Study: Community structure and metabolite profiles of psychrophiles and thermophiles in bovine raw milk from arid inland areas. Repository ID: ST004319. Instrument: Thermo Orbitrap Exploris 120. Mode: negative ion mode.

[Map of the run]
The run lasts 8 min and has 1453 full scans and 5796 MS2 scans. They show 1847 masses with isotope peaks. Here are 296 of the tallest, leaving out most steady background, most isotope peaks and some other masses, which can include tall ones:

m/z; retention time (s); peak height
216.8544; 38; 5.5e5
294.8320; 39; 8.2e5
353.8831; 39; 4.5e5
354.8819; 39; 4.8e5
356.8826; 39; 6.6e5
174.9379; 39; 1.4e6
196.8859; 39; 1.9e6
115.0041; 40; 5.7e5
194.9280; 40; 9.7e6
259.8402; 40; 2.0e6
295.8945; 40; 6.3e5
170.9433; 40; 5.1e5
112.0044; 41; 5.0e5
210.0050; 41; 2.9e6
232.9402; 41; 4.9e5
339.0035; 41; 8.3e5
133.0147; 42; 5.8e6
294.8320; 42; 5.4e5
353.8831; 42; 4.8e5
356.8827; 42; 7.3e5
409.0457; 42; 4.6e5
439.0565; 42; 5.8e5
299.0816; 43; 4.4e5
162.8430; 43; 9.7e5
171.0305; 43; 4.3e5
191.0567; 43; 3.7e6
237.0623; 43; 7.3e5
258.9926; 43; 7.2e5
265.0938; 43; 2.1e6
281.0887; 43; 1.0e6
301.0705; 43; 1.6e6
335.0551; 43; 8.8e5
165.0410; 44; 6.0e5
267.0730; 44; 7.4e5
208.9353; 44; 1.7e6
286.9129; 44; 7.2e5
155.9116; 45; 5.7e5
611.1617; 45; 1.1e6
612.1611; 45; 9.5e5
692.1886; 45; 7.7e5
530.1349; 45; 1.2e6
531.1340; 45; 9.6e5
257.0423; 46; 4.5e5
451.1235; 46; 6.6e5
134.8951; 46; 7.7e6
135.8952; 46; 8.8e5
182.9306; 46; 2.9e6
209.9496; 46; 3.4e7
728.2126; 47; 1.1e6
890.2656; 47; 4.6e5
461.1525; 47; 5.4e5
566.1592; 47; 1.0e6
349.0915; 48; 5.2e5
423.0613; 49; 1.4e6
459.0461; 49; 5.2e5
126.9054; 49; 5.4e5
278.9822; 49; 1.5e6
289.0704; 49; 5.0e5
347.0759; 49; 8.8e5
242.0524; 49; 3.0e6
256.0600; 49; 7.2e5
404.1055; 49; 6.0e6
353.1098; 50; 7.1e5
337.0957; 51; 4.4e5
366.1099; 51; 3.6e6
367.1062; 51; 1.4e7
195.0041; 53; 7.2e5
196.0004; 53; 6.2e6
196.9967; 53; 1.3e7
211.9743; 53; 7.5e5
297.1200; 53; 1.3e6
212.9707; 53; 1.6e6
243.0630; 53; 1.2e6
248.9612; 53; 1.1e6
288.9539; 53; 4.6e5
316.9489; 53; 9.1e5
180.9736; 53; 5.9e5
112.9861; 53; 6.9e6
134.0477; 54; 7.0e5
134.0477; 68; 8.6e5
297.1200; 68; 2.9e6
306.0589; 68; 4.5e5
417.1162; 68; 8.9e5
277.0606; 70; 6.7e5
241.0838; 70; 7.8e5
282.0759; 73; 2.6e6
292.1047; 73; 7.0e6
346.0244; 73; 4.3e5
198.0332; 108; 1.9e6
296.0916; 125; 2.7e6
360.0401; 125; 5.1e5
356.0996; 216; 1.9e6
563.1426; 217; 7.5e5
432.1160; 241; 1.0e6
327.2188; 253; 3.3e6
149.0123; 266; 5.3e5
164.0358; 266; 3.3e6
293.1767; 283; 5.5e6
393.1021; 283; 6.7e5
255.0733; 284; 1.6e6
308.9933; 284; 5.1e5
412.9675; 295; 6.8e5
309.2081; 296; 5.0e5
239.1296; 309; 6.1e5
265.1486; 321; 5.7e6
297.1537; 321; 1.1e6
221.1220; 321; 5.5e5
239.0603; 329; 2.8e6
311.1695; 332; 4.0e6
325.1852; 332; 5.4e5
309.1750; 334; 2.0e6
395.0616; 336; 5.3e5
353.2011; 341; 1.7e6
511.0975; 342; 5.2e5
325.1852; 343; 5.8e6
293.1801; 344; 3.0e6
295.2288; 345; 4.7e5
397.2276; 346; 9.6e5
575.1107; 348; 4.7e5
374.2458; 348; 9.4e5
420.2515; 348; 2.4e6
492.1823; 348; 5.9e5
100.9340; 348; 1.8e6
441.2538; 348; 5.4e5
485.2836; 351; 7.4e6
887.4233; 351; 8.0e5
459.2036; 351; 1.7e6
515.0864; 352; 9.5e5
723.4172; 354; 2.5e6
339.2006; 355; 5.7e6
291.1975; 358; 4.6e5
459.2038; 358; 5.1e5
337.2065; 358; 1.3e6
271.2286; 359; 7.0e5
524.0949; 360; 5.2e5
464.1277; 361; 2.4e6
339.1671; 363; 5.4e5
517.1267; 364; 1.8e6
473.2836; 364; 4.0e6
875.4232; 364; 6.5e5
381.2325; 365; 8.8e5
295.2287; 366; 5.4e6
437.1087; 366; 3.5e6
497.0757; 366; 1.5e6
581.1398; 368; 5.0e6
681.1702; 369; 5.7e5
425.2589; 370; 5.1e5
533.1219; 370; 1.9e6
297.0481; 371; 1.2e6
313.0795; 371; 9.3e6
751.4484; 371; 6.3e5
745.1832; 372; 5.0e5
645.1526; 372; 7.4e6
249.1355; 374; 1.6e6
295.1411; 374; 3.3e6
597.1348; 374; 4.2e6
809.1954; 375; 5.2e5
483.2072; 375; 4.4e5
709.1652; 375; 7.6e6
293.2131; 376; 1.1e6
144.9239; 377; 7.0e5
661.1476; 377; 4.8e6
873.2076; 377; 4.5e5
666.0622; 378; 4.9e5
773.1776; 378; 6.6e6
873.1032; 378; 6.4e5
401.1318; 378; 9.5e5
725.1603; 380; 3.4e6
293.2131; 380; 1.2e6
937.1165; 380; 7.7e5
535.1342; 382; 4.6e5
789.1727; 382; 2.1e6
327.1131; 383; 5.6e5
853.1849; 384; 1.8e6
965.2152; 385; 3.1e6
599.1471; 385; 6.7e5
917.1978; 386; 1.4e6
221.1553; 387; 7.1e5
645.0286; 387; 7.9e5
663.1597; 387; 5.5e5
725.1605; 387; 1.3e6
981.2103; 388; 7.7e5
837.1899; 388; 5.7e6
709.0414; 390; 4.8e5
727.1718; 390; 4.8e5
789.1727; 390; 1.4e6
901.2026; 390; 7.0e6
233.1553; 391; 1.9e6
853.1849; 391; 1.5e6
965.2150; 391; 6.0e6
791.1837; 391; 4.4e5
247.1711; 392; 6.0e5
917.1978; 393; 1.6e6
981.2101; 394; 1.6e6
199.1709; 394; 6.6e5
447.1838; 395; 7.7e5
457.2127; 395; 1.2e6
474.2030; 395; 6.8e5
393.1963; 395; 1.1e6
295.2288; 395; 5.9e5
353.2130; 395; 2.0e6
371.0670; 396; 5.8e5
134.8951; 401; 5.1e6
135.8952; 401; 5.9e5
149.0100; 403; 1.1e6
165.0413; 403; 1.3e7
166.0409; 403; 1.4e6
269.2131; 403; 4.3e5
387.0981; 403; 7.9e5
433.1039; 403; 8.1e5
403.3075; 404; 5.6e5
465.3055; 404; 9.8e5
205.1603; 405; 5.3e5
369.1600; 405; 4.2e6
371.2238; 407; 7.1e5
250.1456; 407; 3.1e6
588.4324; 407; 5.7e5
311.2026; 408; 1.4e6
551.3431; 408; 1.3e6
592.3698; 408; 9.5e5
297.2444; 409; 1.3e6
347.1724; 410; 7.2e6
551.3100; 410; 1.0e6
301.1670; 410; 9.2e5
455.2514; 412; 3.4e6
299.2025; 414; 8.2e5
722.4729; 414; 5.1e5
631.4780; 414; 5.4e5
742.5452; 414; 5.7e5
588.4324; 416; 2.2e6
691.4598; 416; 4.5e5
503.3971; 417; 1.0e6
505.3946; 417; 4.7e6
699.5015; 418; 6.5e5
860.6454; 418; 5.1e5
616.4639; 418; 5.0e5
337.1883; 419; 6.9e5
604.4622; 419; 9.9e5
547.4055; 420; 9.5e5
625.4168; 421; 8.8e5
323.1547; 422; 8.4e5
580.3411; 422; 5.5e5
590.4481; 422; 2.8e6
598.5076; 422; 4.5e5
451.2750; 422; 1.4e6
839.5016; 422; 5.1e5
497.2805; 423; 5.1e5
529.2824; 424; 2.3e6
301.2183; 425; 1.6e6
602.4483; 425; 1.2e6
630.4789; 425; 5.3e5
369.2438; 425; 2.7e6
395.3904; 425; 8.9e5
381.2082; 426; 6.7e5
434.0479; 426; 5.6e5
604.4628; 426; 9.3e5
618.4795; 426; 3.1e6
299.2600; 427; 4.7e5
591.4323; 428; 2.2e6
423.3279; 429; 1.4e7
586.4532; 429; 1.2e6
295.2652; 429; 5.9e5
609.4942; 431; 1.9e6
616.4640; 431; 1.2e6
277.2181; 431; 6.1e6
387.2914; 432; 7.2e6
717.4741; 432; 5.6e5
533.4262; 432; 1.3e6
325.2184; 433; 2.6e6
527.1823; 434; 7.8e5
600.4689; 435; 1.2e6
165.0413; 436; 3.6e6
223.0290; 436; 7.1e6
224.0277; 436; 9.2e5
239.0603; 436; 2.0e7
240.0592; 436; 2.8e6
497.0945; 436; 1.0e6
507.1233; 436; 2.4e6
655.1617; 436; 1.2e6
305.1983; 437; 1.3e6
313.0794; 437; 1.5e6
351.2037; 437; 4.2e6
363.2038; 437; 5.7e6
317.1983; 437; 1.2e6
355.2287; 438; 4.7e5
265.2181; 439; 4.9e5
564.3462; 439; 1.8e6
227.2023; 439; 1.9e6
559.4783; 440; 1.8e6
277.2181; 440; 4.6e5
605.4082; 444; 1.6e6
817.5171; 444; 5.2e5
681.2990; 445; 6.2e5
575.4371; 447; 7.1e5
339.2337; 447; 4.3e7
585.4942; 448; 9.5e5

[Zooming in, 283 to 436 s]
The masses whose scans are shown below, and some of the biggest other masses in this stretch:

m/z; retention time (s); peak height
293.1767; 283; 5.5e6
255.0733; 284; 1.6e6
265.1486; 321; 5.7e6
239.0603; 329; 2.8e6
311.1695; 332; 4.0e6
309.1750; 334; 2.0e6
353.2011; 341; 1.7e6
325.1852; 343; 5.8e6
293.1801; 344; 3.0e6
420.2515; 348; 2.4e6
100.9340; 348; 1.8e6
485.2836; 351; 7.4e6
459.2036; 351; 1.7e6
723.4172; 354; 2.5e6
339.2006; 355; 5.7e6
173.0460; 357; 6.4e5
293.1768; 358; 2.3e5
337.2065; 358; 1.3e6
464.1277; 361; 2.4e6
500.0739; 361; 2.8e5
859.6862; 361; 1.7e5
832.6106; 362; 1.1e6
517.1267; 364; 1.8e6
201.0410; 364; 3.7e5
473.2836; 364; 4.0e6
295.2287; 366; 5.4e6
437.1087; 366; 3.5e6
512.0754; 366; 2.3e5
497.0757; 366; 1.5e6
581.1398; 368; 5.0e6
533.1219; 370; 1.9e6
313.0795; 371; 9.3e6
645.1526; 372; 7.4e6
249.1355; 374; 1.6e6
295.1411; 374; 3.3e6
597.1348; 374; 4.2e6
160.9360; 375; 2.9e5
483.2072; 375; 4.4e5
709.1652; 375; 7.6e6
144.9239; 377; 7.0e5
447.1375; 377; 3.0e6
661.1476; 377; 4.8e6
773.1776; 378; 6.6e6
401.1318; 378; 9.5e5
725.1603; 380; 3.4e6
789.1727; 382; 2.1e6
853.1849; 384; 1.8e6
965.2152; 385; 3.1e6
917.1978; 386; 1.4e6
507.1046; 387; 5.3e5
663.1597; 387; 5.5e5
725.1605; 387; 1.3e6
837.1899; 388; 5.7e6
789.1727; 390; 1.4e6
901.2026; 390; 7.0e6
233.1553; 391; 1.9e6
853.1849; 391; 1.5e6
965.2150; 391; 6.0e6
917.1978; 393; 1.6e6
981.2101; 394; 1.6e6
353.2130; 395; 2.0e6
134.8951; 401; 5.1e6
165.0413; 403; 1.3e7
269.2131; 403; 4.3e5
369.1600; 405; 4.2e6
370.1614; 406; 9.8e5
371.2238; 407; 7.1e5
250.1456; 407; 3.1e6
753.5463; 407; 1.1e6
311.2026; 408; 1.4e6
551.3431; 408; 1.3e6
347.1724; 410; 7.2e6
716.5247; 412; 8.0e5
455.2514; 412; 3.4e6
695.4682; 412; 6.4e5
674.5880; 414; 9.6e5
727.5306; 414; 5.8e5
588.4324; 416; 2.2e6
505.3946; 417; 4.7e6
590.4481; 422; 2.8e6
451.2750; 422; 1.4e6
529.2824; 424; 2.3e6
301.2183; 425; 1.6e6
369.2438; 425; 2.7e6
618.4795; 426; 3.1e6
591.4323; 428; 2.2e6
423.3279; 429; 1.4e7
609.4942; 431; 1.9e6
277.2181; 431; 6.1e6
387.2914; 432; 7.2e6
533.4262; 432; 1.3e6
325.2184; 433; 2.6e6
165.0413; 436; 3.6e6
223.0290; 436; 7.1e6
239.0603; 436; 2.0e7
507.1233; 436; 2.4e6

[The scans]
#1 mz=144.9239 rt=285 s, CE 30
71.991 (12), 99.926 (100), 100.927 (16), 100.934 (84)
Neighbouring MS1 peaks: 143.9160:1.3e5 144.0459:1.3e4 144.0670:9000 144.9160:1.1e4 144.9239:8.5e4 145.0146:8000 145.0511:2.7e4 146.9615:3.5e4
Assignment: Reads as inorganic or metal-containing ion. This scan alone may not settle the call. Confidence 0.78.

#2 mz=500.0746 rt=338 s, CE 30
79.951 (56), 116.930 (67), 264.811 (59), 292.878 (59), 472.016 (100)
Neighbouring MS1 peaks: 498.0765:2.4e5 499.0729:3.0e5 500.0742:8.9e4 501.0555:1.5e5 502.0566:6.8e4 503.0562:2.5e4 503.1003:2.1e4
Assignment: Reads as inorganic or metal-containing ion. Confidence 0.65.

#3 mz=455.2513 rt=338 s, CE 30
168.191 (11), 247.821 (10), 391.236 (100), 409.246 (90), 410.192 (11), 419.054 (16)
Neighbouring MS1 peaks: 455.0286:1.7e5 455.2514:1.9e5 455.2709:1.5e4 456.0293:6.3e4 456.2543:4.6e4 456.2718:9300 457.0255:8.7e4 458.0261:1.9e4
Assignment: Ranked ion formulas (unconfirmed): C20H39O11- 0.87. Assuming C20H39O11-: assigned product ions: 409.246 C19H37O9-, 391.236 C19H35O8-. Losses from the precursor: CH2O2 to 409.246, CH2O2 + H2O to 391.236. The spectrum may be mixed.

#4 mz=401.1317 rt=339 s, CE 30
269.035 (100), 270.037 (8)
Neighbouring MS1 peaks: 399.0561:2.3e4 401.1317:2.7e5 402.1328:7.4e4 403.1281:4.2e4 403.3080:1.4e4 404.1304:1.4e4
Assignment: Ranked ion formulas (unconfirmed): C17H26N2O5PS- 0.35.

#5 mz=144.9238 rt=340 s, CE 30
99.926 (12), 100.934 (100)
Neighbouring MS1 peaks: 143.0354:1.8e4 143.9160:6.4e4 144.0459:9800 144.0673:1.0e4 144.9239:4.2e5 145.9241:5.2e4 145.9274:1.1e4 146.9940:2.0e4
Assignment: Reads as inorganic or metal-containing ion. This scan alone may not settle the call. Confidence 0.78.

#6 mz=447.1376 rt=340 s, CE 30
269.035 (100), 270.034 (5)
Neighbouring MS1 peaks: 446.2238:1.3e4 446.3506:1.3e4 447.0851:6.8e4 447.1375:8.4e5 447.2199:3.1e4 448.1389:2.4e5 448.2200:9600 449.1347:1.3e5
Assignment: Ranked ion formulas (unconfirmed): C19H28ClN2O6S- 0.09.

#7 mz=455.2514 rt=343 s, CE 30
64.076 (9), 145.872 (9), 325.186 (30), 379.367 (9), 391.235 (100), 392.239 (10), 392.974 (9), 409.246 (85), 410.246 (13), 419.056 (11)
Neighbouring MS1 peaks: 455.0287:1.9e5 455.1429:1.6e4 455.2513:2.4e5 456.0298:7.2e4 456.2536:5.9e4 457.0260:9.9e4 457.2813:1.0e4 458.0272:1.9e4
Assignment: Losses from the precursor: CH2O2 to 409.246, CH2O2 + H2O to 391.235. The spectrum may be mixed.

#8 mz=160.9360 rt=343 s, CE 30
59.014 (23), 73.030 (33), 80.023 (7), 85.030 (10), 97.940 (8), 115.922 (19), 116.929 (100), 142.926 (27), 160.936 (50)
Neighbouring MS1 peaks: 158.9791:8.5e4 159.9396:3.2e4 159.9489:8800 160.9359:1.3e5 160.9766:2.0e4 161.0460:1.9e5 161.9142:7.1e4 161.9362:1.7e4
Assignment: Reads as inorganic or metal-containing ion. Confidence 0.80. The spectrum may be mixed.

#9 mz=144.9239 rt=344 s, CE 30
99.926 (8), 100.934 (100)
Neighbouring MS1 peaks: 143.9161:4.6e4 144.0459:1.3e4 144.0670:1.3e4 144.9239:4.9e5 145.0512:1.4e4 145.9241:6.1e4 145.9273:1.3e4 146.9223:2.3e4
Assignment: Reads as inorganic or metal-containing ion. This scan alone may not settle the call. Confidence 0.78.

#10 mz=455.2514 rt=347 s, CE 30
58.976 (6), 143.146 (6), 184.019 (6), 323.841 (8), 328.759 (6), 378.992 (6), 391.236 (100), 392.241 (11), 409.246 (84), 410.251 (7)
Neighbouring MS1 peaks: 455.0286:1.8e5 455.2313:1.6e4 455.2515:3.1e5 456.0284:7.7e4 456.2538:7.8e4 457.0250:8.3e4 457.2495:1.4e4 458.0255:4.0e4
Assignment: Ranked ion formulas (unconfirmed): C20H39O11- 0.85. Assuming C20H39O11-: assigned product ions: 409.246 C19H37O9-, 391.236 C19H35O8-. Losses from the precursor: CH2O2 to 409.246, CH2O2 + H2O to 391.236.

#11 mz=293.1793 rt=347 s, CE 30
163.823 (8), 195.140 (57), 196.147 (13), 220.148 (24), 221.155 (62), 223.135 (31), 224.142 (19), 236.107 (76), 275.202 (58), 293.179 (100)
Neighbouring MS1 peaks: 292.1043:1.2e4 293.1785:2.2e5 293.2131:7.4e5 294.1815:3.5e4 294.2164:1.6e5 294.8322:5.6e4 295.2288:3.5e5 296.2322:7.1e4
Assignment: Ion formula C14H29O4S-; adduct and structure open. This scan alone may not settle the call. The spectrum may be mixed.

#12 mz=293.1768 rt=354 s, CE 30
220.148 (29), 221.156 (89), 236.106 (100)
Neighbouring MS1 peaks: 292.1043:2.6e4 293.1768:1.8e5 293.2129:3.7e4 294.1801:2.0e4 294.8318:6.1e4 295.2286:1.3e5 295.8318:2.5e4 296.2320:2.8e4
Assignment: Likely formula C17H26O4 ([M-H]-, ion C17H25O4-). Confidence 0.99.
Fragment ions:
  220.148 = C14H20O2-•
  221.156 = C14H21O2- (C3H4O2 lost)
  236.106 = C13H16O4-•
Chance of each structure for C17H26O4 [M-H]-:
  0.37 CC(C)(C)C1=CC(O)(CCC(=O)O)C=C(C(C)(C)C)C1=O
  0.04 CCOC(=O)C1=CC(O)(C(C)(C)C)C(=O)C(C(C)(C)C)=C1
  0.04 (3,5-ditert-butyl-4-hydroxyphenyl) 3-hydroxypropanoate, CC(C)(C)c1cc(OC(=O)CCO)cc(C(C)(C)C)c1O
  0.55 something else

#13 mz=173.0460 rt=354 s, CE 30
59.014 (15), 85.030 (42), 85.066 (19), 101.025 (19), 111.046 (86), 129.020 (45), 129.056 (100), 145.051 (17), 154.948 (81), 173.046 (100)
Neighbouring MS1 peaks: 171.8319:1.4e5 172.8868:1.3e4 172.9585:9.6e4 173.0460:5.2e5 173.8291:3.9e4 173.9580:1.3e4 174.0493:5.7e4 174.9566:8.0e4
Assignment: Likely formula C7H10O5 ([M-H]-, ion C7H9O5-). Confidence 0.99.
Fragment ions:
  59.014 = C2H3O2- (C5H6O3 lost)
  85.030 = C4H5O2- (C3H4O3 lost)
  85.066 = C5H9O- (C2O4 lost)
  101.025 = C4H5O3- (C3H4O2 lost)
  111.046 = C6H7O2- (CH2O3 lost)
  129.020 = C5H5O4- (C2H4O lost)
  129.056 = C6H9O3- (CO2 lost)
  145.051 = C6H9O4- (CO lost)
  173.046 = precursor
Chance of each structure for C7H10O5 [M-H]-:
  0.30 2-Oxoheptanedioic acid, O=C(O)CCCCC(=O)C(=O)O
  0.05 C=C(C(=O)O)C(O)CCC(=O)O (in silico)
  0.04 2-(2-oxoethyl)pentanedioic acid, O=CCC(CCC(=O)O)C(=O)O
  0.03 O=C(O)CCC1OC(=O)CC1O (in silico)
  0.58 something else

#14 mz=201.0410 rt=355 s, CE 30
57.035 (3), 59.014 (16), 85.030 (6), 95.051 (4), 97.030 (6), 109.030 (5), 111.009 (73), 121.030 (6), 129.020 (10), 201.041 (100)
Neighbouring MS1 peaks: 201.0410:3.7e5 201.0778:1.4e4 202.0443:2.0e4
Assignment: Ion formula C8H9O6-; adduct and structure open. Confidence 1.00.
Fragment ions:
  57.035 = C3H5O- (C5H4O5 lost)
  59.014 = C2H3O2- (C6H6O4 lost)
  85.030 = C4H5O2- (C4H4O4 lost)
  95.051 = C6H7O- (C2H2O5 lost)
  97.030 = C5H5O2- (C3H4O4 lost)
  109.030 = C6H5O2- (C2H4O4 lost)
  111.009 = C5H3O3- (C3H6O3 lost)
  121.030 = C7H5O2- (CH4O4 lost)
  129.020 = C5H5O4- (C3H4O2 lost)
  201.041 = precursor

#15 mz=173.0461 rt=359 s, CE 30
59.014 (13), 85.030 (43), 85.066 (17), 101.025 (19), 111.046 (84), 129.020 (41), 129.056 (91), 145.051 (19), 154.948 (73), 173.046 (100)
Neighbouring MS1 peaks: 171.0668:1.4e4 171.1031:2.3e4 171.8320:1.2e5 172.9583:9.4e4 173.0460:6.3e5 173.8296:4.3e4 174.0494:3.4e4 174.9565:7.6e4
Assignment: Likely formula C7H10O5 ([M-H]-, ion C7H9O5-). Confidence 0.99.
Fragment ions:
  59.014 = C2H3O2- (C5H6O3 lost)
  85.030 = C4H5O2- (C3H4O3 lost)
  85.066 = C5H9O- (C2O4 lost)
  101.025 = C4H5O3- (C3H4O2 lost)
  111.046 = C6H7O2- (CH2O3 lost)
  129.020 = C5H5O4- (C2H4O lost)
  129.056 = C6H9O3- (CO2 lost)
  145.051 = C6H9O4- (CO lost)
  173.046 = precursor
Chance of each structure for C7H10O5 [M-H]-:
  0.30 2-Oxoheptanedioic acid, O=C(O)CCCCC(=O)C(=O)O
  0.05 C=C(C(=O)O)C(O)CCC(=O)O (in silico)
  0.04 2-(2-oxoethyl)pentanedioic acid, O=CCC(CCC(=O)O)C(=O)O
  0.03 O=C(O)CCC1OC(=O)CC1O (in silico)
  0.58 something else

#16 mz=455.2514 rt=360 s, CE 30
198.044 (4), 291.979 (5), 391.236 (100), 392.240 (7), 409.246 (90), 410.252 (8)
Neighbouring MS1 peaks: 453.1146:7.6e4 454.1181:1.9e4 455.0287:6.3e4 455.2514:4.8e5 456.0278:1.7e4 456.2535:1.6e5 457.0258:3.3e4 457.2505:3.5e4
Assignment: The ion is best explained as C20H39O11-.
Fragment ions:
  391.236 = C19H35O8- (CH2O2 + H2O lost)
  409.246 = C19H37O9- (CH2O2 lost)

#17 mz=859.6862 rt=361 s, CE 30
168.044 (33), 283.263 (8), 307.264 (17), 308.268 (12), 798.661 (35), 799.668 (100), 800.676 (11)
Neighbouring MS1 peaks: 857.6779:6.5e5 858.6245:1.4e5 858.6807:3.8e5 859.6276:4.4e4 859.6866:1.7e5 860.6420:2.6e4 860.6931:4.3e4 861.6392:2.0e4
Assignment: Tentative composition C48H94N2O8P-. The selected precursor is its M+2 isotope peak.

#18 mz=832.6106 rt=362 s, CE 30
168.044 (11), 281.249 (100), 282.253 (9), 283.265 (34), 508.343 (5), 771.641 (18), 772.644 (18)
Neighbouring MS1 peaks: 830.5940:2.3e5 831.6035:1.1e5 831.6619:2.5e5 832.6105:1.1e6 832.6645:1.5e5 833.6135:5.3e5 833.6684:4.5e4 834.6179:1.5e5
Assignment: [M+HCOO]- of PC 36:1, C44H86NO8P. Confidence 0.98.
Fragment ions:
  168.044 = C4H11NO4P-
  281.249 = C18H33O2-
  283.265 = C18H35O2-
  508.343 = C25H51NO7P-

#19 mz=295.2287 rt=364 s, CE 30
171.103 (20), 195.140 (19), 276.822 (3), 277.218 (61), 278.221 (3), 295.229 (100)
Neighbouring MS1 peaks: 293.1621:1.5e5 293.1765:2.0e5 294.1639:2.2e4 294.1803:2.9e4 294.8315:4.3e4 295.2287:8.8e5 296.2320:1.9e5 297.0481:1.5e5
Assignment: Ion formula C18H31O3-; adduct and structure open. Confidence 1.00. Likely class: Fatty Acyls.
Fragment ions:
  171.103 = C9H15O3- (C9H16 lost)
  195.140 = C12H19O2- (C6H12O lost)
  277.218 = C18H29O2- (H2O lost)
  295.229 = precursor

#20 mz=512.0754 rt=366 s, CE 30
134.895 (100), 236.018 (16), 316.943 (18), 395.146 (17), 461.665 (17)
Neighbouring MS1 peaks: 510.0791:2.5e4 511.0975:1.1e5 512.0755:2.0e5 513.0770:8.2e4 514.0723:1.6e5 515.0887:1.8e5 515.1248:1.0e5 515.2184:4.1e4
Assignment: Reads as inorganic or metal-containing ion. Confidence 0.65.

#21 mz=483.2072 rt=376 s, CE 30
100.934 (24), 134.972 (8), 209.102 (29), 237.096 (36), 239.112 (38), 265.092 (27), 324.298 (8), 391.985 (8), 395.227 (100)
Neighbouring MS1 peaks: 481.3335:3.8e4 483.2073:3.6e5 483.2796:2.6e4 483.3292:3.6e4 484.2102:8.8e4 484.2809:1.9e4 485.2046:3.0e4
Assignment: Level 4: C24H36O8S | [M-H]-.
Fragment ions:
  209.102 = C12H17OS-
  237.096 = C13H17O2S-
  239.112 = C13H19O2S-
  265.092 = C14H17O3S-
  395.227 = C22H35O4S- (C2O4 lost)

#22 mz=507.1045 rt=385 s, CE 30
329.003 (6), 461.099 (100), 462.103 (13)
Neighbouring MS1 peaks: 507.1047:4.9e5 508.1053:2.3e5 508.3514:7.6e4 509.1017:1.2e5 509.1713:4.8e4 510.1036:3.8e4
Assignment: Ranked ion formulas (unconfirmed): C26H18ClF2N4O3- 0.17. Losses from the precursor: CH2O2 to 461.099.

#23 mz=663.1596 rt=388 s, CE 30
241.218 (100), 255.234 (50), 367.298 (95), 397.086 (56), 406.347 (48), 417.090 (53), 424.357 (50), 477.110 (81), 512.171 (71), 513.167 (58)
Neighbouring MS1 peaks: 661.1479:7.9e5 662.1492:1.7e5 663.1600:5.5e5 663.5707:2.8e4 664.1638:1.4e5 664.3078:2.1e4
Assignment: No annotation.

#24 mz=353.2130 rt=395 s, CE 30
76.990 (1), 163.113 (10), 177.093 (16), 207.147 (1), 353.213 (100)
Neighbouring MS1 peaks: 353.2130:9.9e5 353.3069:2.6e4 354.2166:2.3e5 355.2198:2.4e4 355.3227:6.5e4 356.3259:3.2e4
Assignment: Ion formula C23H29O3-; adduct and structure open. Confidence 0.93.
Fragment ions:
  163.113 = C11H15O- (C12H14O2 lost)
  177.093 = C11H13O2- (C12H16O lost)
  353.213 = precursor
Chance of each structure for C23H30O3 [M-H]-:
  0.27 Cc1cc(C(C)(C)C)cc(Cc2cc(C(C)(C)C)cc(C=O)c2O)c1O
  0.73 something else

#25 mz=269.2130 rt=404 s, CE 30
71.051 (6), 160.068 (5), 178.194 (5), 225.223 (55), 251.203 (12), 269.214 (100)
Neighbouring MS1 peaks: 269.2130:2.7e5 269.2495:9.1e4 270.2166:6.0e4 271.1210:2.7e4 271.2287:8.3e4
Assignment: Likely formula C16H30O3 ([M-H]-, ion C16H29O3-). Confidence 0.80.
Fragment ions:
  71.051 = C4H7O- (C12H22O2 lost)
  225.223 = C15H29O- (CO2 lost)
  251.203 = C16H27O2- (H2O lost)
  269.214 = precursor

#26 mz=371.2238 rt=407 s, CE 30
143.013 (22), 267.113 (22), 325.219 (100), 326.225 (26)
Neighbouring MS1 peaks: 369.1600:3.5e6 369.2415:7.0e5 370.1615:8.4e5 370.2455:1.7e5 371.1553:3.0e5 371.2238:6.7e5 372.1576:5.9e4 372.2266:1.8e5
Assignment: Ion formula C23H31O4-; adduct and structure open. Confidence 1.00.
Fragment ions:
  325.219 = C22H29O2- (CH2O2 lost)

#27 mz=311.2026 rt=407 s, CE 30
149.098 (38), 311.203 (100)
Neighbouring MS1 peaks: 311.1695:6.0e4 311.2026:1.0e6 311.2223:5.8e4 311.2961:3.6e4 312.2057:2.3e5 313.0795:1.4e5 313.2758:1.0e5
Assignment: Likely formula C21H28O2 ([M-H]-, ion C21H27O2-). Confidence 0.99. Likely class: Benzene and substituted derivatives.
Fragment ions:
  149.098 = C10H13O- (C11H14O lost)
  311.203 = precursor
Chance of each structure for C21H28O2 [M-H]-:
  0.13 4-tert-butyl-2-[(5-tert-butyl-2-hydroxyphenyl)methyl]phenol, CC(C)(C)c1ccc(O)c(Cc2cc(C(C)(C)C)ccc2O)c1
  0.09 Cc1ccc(C(C)C)c(O)c1Cc1c(C)ccc(C(C)C)c1O
  0.05 2-tert-butyl-6-[(3-tert-butyl-2-hydroxyphenyl)methyl]phenol, CC(C)(C)c1cccc(Cc2cccc(C(C)(C)C)c2O)c1O
  0.04 4-butan-2-yl-2-[(5-butan-2-yl-2-hydroxyphenyl)methyl]phenol, CCC(C)c1ccc(O)c(Cc2cc(C(C)CC)ccc2O)c1
  0.03 Cc1cc(Cc2cc(C)c(C(C)C)cc2O)c(O)cc1C(C)C
  0.66 something else

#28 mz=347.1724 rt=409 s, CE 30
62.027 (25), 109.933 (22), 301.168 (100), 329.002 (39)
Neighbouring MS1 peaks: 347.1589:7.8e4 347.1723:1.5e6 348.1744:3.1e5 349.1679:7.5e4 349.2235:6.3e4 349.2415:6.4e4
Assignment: Ion formula C16H27O8-; adduct and structure open. Confidence 0.91.
Fragment ions:
  301.168 = C15H25O6- (CH2O2 lost)

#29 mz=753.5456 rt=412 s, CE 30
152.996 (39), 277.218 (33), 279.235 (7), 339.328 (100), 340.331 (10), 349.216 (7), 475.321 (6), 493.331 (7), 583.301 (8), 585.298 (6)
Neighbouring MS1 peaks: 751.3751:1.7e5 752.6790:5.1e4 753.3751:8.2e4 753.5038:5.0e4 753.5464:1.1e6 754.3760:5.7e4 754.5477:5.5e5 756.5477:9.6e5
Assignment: PA 18:3_22:0, C43H79O8P, [M-H]-; phosphatidic acid by its class-specific fragments. Double-bond positions are not determined.
Fragment ions:
  152.996 = C3H6O5P-
  277.218 = C18H29O2-
  279.235 = C18H31O2-
  339.328 = C22H43O2-
  349.216 = C17H34O5P-
  475.321 = C25H48O6P-
  493.331 = C25H50O7P-

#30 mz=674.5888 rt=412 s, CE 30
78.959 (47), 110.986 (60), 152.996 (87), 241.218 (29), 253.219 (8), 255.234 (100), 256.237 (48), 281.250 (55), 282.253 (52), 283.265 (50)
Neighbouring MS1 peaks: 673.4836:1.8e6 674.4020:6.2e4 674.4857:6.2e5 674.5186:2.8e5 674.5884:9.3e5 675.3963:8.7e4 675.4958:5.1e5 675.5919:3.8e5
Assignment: Ranked ion formulas (unconfirmed): C40H81ClNO4- 0.31. The spectrum may be mixed.

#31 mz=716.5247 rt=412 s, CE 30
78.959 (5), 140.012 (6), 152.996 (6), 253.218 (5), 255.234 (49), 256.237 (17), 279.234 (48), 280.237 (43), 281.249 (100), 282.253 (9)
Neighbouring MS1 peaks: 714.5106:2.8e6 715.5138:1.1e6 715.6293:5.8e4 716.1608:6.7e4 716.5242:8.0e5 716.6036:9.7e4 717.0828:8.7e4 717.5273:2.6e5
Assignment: Lipid: PE 16:0_18:1 (C39H76NO8P, [M-H]-). Chain lengths come from the fragments; sn-positions and double-bond positions are open.
Fragment ions:
  78.959 = O3P-
  140.012 = C2H7NO4P-
  152.996 = C3H6O5P-
  253.218 = C16H29O2-
  255.234 = C16H31O2-
  279.234 = C18H31O2-
  281.249 = C18H33O2-

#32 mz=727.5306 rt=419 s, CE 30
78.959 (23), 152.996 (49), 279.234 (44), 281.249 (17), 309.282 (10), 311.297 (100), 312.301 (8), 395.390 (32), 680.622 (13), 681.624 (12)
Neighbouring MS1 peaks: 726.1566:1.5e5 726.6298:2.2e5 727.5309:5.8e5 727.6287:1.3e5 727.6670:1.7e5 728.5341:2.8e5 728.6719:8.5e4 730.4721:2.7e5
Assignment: phosphatidic acid; PA 18:2_20:0; C41H77O8P; [M-H]-. Chain lengths come from the fragments; sn-positions and double-bond positions are open.
Fragment ions:
  78.959 = O3P-
  152.996 = C3H6O5P-
  279.234 = C18H31O2-
  281.249 = C18H33O2-
  311.297 = C20H39O2-
  395.390 = C26H51O2-

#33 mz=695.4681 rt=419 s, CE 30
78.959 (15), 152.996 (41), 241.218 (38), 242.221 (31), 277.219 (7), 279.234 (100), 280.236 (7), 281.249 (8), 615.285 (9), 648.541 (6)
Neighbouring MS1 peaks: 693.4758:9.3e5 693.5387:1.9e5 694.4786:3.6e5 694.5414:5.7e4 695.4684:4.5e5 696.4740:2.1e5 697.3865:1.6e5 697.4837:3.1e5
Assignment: phosphatidic acid; PA 18:2_18:2; C39H69O8P; [M-H]-. Double-bond positions are not determined.
Fragment ions:
  78.959 = O3P-
  152.996 = C3H6O5P-
  241.218 = C15H29O2-
  277.219 = C18H29O2-
  279.234 = C18H31O2-
  281.249 = C18H33O2-

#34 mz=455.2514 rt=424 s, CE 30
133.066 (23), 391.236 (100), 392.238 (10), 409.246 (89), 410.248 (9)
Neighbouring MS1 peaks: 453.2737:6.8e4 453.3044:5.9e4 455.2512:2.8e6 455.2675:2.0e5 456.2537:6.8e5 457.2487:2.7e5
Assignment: The ion is best explained as C20H39O11-.
Fragment ions:
  133.066 = C9H9O-
  391.236 = C19H35O8- (CH2O2 + H2O lost)
  409.246 = C19H37O9- (CH2O2 lost)

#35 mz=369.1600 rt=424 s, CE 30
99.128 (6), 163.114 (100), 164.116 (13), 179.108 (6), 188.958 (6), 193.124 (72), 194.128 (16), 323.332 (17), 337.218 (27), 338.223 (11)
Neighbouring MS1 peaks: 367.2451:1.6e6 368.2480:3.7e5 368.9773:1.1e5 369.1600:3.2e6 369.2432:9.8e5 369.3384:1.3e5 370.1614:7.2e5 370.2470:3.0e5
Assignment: Ranked ion formulas (unconfirmed): C15H29O8S- 0.15.

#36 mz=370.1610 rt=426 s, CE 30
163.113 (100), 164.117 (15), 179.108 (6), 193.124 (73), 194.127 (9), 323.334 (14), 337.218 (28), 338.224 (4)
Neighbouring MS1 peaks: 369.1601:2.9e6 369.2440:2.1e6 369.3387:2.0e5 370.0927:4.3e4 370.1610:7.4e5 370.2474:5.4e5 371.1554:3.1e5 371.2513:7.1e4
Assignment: Ranked ion formulas (unconfirmed): C20H24N3O2S- 0.21.

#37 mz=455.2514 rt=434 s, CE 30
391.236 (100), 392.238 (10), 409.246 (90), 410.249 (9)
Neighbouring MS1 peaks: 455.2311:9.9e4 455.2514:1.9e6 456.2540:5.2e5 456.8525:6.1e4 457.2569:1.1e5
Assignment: Ranked ion formulas (unconfirmed): C20H39O11- 0.89. Assuming C20H39O11-: assigned ions: 409.246 C19H37O9-, 391.236 C19H35O8-. Losses from the precursor: CH2O2 to 409.246, CH2O2 + H2O to 391.236.

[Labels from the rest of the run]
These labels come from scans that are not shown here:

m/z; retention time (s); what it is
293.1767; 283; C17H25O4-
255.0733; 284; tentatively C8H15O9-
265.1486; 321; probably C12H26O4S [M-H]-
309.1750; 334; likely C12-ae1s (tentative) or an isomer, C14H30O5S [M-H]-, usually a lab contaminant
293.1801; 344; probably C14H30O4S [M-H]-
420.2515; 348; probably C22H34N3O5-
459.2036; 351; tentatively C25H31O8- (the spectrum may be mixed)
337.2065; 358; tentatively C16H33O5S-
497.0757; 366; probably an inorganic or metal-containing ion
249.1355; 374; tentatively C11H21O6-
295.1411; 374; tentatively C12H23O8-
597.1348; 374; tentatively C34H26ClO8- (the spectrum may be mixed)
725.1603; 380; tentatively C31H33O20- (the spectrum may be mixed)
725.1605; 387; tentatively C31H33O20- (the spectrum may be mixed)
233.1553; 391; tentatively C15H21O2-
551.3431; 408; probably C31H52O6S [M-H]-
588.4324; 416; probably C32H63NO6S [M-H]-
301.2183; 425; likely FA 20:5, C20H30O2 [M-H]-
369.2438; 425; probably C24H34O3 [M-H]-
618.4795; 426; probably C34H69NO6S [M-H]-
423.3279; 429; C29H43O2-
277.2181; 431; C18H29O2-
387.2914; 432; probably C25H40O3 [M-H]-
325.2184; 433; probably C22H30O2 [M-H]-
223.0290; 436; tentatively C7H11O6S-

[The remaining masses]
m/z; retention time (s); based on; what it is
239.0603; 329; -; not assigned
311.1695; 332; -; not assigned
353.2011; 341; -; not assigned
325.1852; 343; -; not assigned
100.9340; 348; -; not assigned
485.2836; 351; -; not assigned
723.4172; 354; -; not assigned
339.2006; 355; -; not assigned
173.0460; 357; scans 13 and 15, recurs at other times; probably C7H10O5 [M-H]- (perhaps background, or a peak's tail)
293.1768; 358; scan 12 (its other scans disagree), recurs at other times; probably C17H26O4 [M-H]- (perhaps background, or a peak's tail)
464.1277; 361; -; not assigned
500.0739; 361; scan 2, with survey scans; probably an isotope peak of 497.0757
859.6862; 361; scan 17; perhaps an isotope peak of C48H94N2O8P-
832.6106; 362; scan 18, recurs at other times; PC 36:1, C44H86NO8P [M+HCOO]- (perhaps background, or a peak's tail)
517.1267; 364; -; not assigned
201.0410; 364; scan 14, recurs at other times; C8H9O6- (perhaps background, or a peak's tail)
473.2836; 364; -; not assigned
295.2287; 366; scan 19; C18H31O3-
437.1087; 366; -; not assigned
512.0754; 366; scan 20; probably an inorganic or metal-containing ion
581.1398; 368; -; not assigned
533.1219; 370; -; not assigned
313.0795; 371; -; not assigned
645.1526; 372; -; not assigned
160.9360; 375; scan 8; probably an inorganic or metal-containing ion
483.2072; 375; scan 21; probably C24H36O8S [M-H]-
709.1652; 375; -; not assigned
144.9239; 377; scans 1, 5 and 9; probably an inorganic or metal-containing ion
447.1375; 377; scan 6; not assigned
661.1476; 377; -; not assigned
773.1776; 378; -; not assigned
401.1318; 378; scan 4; not assigned
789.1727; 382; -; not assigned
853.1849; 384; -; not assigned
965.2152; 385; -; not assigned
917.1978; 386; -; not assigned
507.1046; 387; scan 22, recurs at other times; not assigned (perhaps background, or a peak's tail)
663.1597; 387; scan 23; not assigned
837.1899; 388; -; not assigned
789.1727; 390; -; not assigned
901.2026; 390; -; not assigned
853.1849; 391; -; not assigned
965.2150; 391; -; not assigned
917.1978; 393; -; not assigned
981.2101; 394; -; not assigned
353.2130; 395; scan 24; C23H29O3-
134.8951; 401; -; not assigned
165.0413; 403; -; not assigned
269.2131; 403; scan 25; probably C16H30O3 [M-H]-
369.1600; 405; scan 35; not assigned
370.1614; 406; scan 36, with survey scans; probably an isotope peak of 369.1600
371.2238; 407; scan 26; C23H31O4-
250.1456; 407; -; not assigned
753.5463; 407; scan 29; PA 18:3_22:0, C43H79O8P [M-H]-
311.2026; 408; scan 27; probably C21H28O2 [M-H]-
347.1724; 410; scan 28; C16H27O8-
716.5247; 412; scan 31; PE 16:0_18:1, C39H76NO8P [M-H]-
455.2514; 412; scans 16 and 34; C20H39O11-
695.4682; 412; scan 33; PA 18:2_18:2, C39H69O8P [M-H]-
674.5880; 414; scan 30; not assigned
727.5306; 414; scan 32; PA 18:2_20:0, C41H77O8P [M-H]-
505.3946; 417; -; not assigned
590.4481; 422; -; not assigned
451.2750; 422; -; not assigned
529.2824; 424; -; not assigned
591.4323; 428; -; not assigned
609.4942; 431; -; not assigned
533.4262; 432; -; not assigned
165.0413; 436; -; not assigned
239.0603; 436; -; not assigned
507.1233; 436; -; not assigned